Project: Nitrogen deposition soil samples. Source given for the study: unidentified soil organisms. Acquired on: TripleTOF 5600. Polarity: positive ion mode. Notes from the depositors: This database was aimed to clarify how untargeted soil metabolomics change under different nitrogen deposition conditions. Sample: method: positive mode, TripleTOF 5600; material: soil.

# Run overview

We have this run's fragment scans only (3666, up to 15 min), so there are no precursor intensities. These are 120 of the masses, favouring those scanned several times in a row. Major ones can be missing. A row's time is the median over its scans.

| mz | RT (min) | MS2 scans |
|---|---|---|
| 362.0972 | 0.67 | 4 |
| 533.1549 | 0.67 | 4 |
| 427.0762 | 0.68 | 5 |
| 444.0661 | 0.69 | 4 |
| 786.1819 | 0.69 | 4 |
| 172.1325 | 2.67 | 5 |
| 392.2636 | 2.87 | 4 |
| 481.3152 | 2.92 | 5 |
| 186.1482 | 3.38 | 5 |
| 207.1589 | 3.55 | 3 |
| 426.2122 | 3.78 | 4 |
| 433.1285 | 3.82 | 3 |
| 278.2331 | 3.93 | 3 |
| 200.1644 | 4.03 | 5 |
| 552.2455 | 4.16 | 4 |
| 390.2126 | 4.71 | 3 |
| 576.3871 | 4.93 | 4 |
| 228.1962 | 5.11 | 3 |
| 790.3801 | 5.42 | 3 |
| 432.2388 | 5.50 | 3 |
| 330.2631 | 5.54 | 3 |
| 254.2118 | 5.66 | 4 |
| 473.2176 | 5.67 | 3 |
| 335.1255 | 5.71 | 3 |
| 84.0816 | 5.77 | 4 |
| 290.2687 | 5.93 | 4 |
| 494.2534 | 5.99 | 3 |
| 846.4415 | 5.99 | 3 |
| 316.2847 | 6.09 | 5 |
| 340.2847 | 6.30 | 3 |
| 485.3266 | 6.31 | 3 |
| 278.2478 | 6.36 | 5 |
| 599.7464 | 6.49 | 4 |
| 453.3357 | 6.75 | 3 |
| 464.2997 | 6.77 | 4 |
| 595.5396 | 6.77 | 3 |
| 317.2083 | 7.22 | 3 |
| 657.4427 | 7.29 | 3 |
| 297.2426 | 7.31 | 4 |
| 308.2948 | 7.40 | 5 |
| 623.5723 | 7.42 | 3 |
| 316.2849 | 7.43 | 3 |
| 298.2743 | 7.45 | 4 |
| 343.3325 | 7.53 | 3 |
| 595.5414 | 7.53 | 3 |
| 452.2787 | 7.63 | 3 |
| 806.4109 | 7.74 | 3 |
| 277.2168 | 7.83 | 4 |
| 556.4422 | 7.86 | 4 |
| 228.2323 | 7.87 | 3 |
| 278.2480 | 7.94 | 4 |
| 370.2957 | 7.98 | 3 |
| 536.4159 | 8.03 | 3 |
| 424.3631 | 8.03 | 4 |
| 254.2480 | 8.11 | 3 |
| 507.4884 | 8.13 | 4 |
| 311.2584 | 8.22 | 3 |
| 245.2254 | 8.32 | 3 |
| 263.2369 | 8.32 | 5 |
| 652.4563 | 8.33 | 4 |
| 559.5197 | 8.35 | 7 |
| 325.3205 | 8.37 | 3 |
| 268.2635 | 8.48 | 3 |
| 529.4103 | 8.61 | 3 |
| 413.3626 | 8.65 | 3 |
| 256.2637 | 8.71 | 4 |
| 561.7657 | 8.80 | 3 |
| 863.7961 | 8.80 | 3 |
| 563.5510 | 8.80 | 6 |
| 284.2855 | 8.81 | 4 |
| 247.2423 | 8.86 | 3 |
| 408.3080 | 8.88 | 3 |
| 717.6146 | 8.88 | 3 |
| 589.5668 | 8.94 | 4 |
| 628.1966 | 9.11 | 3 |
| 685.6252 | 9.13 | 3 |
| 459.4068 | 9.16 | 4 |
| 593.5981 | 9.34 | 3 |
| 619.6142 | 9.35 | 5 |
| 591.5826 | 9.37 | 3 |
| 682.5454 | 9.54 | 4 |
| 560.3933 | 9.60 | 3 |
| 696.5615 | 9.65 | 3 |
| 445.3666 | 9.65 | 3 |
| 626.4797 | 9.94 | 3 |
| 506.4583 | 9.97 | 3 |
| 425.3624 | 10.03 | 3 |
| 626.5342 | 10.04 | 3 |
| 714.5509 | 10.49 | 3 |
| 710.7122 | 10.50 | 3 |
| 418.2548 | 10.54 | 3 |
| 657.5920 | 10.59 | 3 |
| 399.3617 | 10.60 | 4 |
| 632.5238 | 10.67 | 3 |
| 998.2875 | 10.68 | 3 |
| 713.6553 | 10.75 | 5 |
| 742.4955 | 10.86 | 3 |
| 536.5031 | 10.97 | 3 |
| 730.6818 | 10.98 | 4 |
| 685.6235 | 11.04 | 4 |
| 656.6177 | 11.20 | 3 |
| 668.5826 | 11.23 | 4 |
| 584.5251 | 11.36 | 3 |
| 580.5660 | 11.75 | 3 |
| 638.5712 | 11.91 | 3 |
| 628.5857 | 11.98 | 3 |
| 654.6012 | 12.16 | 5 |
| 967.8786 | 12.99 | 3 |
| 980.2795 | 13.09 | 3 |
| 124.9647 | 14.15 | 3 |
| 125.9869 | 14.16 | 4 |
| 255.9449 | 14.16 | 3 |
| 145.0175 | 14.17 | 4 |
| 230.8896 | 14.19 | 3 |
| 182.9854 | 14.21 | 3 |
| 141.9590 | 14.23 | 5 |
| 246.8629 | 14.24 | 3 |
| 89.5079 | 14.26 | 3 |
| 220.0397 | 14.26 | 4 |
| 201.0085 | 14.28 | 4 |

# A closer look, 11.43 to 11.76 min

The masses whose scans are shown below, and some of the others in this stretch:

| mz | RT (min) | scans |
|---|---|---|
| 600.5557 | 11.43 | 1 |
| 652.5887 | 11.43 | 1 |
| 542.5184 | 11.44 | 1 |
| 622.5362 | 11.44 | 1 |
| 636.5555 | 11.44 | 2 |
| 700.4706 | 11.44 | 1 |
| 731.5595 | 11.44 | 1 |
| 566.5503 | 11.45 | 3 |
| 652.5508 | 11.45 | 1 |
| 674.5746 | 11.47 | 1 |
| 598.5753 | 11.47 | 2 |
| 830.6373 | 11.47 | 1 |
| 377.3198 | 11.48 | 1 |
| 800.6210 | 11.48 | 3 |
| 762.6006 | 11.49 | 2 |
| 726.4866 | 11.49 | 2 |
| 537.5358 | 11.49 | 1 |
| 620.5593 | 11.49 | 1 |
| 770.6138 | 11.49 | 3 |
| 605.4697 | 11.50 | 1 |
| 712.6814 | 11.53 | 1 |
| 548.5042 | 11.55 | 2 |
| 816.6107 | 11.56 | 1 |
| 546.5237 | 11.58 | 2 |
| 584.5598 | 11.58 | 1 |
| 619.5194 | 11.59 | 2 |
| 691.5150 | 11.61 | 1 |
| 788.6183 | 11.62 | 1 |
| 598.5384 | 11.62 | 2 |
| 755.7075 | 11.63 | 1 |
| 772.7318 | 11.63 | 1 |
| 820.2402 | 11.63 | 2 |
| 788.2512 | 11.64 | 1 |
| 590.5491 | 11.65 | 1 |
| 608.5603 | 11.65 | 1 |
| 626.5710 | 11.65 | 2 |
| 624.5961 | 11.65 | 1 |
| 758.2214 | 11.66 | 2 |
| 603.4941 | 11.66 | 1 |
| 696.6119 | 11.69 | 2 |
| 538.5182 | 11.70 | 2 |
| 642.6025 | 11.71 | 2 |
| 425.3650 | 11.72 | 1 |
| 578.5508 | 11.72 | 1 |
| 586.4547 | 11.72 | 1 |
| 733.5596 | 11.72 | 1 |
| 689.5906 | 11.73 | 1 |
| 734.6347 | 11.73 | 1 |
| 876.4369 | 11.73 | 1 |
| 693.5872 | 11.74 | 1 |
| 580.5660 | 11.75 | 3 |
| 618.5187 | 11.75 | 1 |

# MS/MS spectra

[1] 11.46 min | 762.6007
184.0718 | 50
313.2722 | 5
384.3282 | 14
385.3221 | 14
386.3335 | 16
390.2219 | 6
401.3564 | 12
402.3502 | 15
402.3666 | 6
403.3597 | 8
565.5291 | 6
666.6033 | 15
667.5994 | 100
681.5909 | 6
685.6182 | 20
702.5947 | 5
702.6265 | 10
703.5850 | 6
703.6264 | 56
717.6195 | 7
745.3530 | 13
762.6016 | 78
Fragments are those of a phosphatidylcholine. Mass fits PC 34:0, C42H84NO8P, as [M+H]+. Sum composition; the individual chains are not resolved.
Annotated peaks: 762.6016 precursor; 666.6033 C41H80NO5+ (CH5O3P lost); 403.3597 C27H47O2+; 384.3282 C26H42NO+; 313.2722 C19H37O3+

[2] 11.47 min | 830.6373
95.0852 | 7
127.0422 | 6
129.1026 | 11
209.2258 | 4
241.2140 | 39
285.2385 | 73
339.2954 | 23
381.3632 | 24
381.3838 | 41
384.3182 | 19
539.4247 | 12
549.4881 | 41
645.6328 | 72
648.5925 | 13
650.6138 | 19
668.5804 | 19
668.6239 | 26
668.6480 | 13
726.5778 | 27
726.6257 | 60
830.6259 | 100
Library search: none. No confident formula. Losses from the precursor: C6H10O5 to 668.5804. By mass alone: 95.0852 C7H11+.

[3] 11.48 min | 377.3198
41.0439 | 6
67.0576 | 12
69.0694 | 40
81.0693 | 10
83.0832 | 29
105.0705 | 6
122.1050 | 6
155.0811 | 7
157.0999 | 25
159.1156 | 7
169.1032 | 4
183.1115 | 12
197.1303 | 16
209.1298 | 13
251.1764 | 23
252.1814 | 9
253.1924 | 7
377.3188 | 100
Ion formula probably C28H41+. A better scan would help confirm this.

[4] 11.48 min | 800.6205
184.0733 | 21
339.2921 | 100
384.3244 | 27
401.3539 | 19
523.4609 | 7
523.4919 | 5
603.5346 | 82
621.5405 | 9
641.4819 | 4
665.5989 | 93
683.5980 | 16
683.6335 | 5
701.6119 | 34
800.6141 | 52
Formula only (level 4): ion C45H86NO10+; adduct uncertain.
Annotated peaks: 621.5405 C39H73O5+; 603.5346 C39H71O4+; 384.3244 C26H42NO+; 339.2921 C24H37N+•

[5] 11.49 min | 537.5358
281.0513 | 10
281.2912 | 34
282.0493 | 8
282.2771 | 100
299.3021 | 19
Tentatively N-[2-(hexadecanoylamino)ethyl]hexadecanamide, CCCCCCCCCCCCCCCC(=O)NCCNC(=O)CCCCCCCCCCCCCCC or a related isomer (C34H68N2O2, [M+H]+). Likely class: Fatty Acyls. A better scan would help confirm this.
Annotated peaks: 282.2771 C18H36NO+

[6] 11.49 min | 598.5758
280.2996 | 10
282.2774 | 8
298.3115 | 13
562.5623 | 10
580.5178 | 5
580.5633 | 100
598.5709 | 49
Tentatively the lipid Cer 37:0;O3 (C37H75NO4, [M+H]+).
Annotated peaks: 598.5709 precursor; 580.5633 C37H74NO3+ (H2O lost); 298.3115 C19H40NO+; 282.2774 C18H36NO+; 280.2996 C19H38N+

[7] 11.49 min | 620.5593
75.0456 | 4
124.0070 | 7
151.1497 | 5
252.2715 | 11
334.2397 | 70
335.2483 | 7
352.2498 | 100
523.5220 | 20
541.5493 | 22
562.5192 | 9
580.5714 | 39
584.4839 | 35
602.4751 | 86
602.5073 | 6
Comes out with scan 6, and the two masses fit one molecule, C37H75NO4, as [M+H]+ there and [M+Na]+ here. That would make the ion C37H75NNaO4+.

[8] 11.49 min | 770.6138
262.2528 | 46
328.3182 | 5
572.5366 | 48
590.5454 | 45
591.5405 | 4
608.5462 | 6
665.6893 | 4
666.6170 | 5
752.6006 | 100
Ion C44H84NO9+, likely [M+H]+ of C44H83NO9; structure open. Likely class: Sphingolipids.
Annotated peaks: 752.6006 C44H82NO8+ (H2O lost); 590.5454 C42H70O+•; 262.2528 C18H32N+

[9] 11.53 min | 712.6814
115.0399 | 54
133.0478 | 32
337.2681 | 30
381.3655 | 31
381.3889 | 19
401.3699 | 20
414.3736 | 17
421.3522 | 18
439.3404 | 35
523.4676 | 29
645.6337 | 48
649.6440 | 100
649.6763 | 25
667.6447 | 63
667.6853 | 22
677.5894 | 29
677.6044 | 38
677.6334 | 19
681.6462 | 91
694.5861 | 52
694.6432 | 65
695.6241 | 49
Ion formula probably C44H90NO5+.

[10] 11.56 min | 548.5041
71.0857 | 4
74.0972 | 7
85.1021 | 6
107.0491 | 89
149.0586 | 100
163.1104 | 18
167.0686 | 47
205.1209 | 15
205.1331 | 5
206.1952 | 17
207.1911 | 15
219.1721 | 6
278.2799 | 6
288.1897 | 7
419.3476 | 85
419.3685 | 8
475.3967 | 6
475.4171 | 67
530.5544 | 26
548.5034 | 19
Tentatively Irganox 1076, CCCCCCCCCCCCCCCCCCOC(=O)CCc1cc(C(C)(C)C)c(O)c(C(C)(C)C)c1 or a related isomer (C35H62O3, [M+NH4]+). A better scan would help confirm this.
Annotated peaks: 548.5034 precursor; 475.4171 C31H55O3+ (C4H11N lost); 205.1209 C13H17O2+; 149.0586 C9H9O2+; 107.0491 C7H7O+; 85.1021 C6H13+; 71.0857 C5H11+

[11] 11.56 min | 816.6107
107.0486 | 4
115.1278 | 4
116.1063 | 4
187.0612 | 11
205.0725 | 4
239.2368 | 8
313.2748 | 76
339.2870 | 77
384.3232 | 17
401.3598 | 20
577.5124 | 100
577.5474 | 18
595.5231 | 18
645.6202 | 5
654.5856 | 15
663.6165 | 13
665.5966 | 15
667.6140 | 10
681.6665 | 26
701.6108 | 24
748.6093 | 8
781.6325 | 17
Ion formula probably C45H87NO9P+. Likely class: Glycerophospholipids.
Annotated peaks: 667.6140 C42H84O3P+; 665.5966 C42H82O3P+; 645.6202 C43H81O3+; 595.5231 C37H72O3P+; 401.3598 C24H49O4+; 339.2870 C21H39O3+; 313.2748 C19H37O3+; 239.2368 C16H31O+; 187.0612 C8H11O5+; 116.1063 C6H14NO+; 107.0486 C7H7O+

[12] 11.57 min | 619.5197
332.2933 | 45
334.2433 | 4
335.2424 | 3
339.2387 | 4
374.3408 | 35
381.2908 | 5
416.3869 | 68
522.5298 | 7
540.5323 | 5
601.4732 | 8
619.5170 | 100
Ion C41H67N2O2+, likely [M+H]+ of C41H66N2O2; structure open. Likely class: Benzene and substituted derivatives.
Annotated peaks: 619.5170 precursor; 416.3869 C28H50NO+; 381.2908 C25H37N2O+; 374.3408 C25H44NO+; 332.2933 C22H38NO+
Chance of each structure for C41H66N2O2 [M+H]+: CCCCCCCCCCCCCCCC(=O)N(C(=O)Nc1c(C(C)C)cccc1C(C)C)c1c(C(C)C)cccc1C(C)C (in silico), p=0.16; none of these, p=0.84

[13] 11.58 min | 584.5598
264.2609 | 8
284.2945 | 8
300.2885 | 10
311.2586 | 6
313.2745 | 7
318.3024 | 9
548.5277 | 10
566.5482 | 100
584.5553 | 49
Tentatively the lipid Cer 36:0;O3 (C36H73NO4, [M+H]+).
Annotated peaks: 584.5553 precursor; 566.5482 C36H72NO3+ (H2O lost); 318.3024 C18H40NO3+; 313.2745 C19H37O3+; 311.2586 C19H35O3+; 300.2885 C18H38NO2+; 284.2945 C18H38NO+

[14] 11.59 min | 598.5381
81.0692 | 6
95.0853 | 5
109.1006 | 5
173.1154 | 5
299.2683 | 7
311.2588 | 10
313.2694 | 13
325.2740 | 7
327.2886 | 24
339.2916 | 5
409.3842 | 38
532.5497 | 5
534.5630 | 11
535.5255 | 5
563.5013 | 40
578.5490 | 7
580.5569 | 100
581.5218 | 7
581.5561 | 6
diacylglycerol; DG 16:1_17:0; C36H68O5; [M+NH4]+.
Annotated peaks: 563.5013 C36H67O4+ (H2O + NH3 lost); 339.2916 C21H39O3+; 327.2886 C20H39O3+; 325.2740 C20H37O3+; 311.2588 C19H35O3+; 109.1006 C8H13+; 95.0853 C7H11+; 81.0692 C6H9+

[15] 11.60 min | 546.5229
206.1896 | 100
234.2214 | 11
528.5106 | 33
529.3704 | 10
Composition C36H68NO2+; not identified further. Likely class: Fatty Acyls.
Annotated peaks: 528.5106 C36H66NO+ (H2O lost); 234.2214 C16H28N+; 206.1896 C14H24N+

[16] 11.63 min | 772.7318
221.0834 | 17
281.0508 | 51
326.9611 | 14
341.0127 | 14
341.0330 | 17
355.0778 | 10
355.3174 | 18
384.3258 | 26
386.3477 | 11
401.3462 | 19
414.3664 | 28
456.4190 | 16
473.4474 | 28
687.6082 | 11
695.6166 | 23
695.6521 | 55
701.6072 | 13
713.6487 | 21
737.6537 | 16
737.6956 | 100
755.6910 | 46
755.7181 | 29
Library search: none. No confident formula. Losses from the precursor: H2O + NH3 to 737.6956.

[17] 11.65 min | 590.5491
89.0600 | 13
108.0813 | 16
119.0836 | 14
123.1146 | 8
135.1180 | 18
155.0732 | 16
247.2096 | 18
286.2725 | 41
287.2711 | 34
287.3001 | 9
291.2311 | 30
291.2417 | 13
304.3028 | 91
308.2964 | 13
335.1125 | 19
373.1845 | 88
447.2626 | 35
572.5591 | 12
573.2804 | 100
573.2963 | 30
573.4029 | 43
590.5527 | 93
Ion formula probably C38H72NO3+. This ion alone may not settle the call.

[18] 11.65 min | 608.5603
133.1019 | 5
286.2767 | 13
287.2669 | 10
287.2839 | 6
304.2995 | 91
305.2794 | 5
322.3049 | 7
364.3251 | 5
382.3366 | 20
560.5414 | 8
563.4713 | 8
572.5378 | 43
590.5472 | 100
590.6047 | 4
Probably Cer 38:2;O3, C38H73NO4, as [M+H]+. A better scan would help confirm this.
Annotated peaks: 590.5472 C38H72NO3+ (H2O lost); 572.5378 C38H70NO2+ (2 H2O lost); 560.5414 C37H70NO2+ (CH4O2 lost); 304.2995 C21H38N+; 133.1019 C10H13+

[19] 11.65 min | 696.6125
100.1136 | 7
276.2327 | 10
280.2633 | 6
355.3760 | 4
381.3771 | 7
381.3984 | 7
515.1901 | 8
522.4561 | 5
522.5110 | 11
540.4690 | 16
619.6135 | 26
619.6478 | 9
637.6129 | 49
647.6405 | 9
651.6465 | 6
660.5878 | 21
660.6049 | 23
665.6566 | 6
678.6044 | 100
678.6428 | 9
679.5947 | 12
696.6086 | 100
Ion formula probably C42H82NO6+.
Annotated peaks: 696.6086 precursor; 678.6044 C42H80NO5+ (H2O lost); 660.5878 C42H78NO4+ (2 H2O lost); 637.6129 C41H81O4+ (CHNO2 lost); 280.2633 C18H34NO+; 276.2327 C18H30NO+

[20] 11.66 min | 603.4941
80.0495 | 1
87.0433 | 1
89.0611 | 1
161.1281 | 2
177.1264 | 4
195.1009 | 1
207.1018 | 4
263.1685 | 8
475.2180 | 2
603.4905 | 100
Appears at about the same time as scan 14, and together they fit one molecule, C36H68O5, as [M+NH4]+ there and [M+Na]+ here. Without that clue: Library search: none. Candidate ion formulas, none certain: C33H67N2O7+, score 0.19. By mass alone: 87.0433 C4H7O2+, 80.0495 C5H6N+.

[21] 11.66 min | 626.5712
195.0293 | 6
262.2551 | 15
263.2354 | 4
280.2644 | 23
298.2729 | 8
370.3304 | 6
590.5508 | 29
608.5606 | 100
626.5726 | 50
Probably Cer 38:1;O4, C38H75NO5, as [M+H]+. A better scan would help confirm this.
Annotated peaks: 626.5726 precursor; 608.5606 C38H74NO4+ (H2O lost); 590.5508 C38H72NO3+ (2 H2O lost); 370.3304 C22H44NO3+; 298.2729 C18H36NO2+; 280.2644 C18H34NO+; 263.2354 C18H31O+

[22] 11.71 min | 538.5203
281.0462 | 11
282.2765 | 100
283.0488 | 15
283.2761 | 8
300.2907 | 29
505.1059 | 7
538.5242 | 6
Ion formula probably C34H68NO3+. A better scan would help confirm this.

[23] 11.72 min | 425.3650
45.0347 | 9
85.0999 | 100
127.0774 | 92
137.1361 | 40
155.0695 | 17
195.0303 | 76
Ion formula probably C26H49O4+.

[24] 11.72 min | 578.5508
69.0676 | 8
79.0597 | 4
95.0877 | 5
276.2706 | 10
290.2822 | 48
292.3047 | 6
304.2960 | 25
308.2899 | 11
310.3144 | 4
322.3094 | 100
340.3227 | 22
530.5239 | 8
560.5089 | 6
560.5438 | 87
Ion C37H72NO3+, likely [M+H]+ of C37H71NO3; structure open.
Annotated peaks: 560.5438 C37H70NO2+ (H2O lost); 340.3227 C21H42NO2+; 322.3094 C21H40NO+; 290.2822 C20H36N+; 276.2706 C19H34N+

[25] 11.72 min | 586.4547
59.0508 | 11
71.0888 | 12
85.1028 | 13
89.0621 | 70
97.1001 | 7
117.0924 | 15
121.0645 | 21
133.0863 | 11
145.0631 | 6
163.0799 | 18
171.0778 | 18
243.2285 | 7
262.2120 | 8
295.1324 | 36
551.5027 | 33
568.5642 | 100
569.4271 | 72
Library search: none. No confident formula. Losses from the precursor: NH3 to 569.4271. By mass alone: 97.1001 C7H13+.

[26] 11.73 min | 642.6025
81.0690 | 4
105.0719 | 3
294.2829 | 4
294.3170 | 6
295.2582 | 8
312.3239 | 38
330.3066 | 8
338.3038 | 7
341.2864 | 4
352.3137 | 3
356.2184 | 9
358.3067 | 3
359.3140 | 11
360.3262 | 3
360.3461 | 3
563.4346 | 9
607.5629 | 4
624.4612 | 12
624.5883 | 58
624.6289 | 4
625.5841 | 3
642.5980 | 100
Probably Cer 39:0;O4, C39H79NO5, as [M+H]+.
Annotated peaks: 642.5980 precursor; 624.5883 C39H78NO4+ (H2O lost); 607.5629 C39H75O4+ (H2O + NH3 lost); 360.3461 C21H46NO3+; 359.3140 C21H43O4+; 341.2864 C24H37O+; 338.3038 C21H40NO2+; 312.3239 C20H42NO+; 294.3170 C20H40N+; 81.0690 C6H9+

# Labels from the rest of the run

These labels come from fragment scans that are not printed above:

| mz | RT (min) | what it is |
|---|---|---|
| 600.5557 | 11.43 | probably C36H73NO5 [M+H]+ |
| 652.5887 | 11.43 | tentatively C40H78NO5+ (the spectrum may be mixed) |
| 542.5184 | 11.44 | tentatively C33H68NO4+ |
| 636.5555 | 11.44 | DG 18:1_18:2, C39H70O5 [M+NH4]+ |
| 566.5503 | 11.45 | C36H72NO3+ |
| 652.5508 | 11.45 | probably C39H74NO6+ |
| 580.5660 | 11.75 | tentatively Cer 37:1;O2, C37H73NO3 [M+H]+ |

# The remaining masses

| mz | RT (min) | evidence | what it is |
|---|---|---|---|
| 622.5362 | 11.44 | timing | probably [M+Na]+ of the molecule that gives 600.5557 (C36H73NO5) |
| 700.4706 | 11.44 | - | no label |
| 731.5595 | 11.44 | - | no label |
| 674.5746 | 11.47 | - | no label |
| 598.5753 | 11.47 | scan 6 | tentatively Cer 37:0;O3, C37H75NO4 [M+H]+ |
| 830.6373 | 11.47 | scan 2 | no label |
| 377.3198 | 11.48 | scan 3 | tentatively C28H41+ |
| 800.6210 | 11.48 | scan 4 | C45H86NO10+ |
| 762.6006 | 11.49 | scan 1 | PC 34:0, C42H84NO8P [M+H]+ |
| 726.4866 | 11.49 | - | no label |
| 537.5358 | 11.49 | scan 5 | tentatively N-[2-(hexadecanoylamino)ethyl]hexadecanamide or an isomer, C34H68N2O2 [M+H]+, usually a lab contaminant |
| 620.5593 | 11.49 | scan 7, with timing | probably [M+Na]+ of the molecule that gives 598.5753 (tentatively Cer 37:0;O3) |
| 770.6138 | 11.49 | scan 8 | probably C44H83NO9 [M+H]+ |
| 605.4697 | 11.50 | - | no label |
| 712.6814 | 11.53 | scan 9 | tentatively C44H90NO5+ |
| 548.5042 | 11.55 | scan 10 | tentatively Irganox 1076 or an isomer, C35H62O3 [M+NH4]+, usually a lab contaminant |
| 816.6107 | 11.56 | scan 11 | tentatively C45H87NO9P+ |
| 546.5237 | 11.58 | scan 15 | C36H68NO2+ |
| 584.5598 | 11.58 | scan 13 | tentatively Cer 36:0;O3, C36H73NO4 [M+H]+ |
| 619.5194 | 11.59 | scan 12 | probably C41H66N2O2 [M+H]+ |
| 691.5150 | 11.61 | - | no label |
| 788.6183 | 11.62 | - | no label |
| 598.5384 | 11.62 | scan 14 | DG 16:1_17:0, C36H68O5 [M+NH4]+ |
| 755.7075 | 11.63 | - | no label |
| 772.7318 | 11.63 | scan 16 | no label |
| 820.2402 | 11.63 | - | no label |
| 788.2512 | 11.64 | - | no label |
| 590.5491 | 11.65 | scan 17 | tentatively C38H72NO3+ |
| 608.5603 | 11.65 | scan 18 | likely Cer 38:2;O3, C38H73NO4 [M+H]+ |
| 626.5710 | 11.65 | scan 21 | likely Cer 38:1;O4, C38H75NO5 [M+H]+ |
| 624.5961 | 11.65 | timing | probably [M+H-H2O]+ of the molecule that gives 642.6025 (likely Cer 39:0;O4) |
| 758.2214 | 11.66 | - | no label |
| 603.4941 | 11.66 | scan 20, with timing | probably [M+Na]+ of the molecule that gives 598.5384 (DG 16:1_17:0) |
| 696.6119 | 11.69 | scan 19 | tentatively C42H82NO6+ |
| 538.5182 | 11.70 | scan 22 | tentatively C34H68NO3+ |
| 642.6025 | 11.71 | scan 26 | likely Cer 39:0;O4, C39H79NO5 [M+H]+ |
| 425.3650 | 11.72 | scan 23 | tentatively C26H49O4+ |
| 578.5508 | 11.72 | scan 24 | probably C37H71NO3 [M+H]+ |
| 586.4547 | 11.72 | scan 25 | no label |
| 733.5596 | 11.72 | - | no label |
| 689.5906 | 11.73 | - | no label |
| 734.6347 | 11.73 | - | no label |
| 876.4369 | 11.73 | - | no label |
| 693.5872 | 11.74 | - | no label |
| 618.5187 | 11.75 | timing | probably [M+K]+ of the molecule that gives 580.5660 (tentatively Cer 37:1;O2) |

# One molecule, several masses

- At 11.43 min, 2 masses probably come from one molecule, C36H73NO5: 600.5557 [M+H]+ and 622.5362 [M+Na]+.
- At 11.47 min, 2 masses probably come from one molecule, tentatively Cer 37:0;O3 (C37H75NO4): 598.5753 [M+H]+ and 620.5593 [M+Na]+.
- At 11.62 min, 2 masses probably come from one molecule, DG 16:1_17:0 (C36H68O5): 598.5384 [M+NH4]+ and 603.4941 [M+Na]+.
- At 11.71 min, 2 masses probably come from one molecule, likely Cer 39:0;O4 (C39H79NO5): 642.6025 [M+H]+ and 624.5961 [M+H-H2O]+.
- At 11.75 min, 2 masses probably come from one molecule, tentatively Cer 37:1;O2 (C37H73NO3): 580.5660 [M+H]+ and 618.5187 [M+K]+.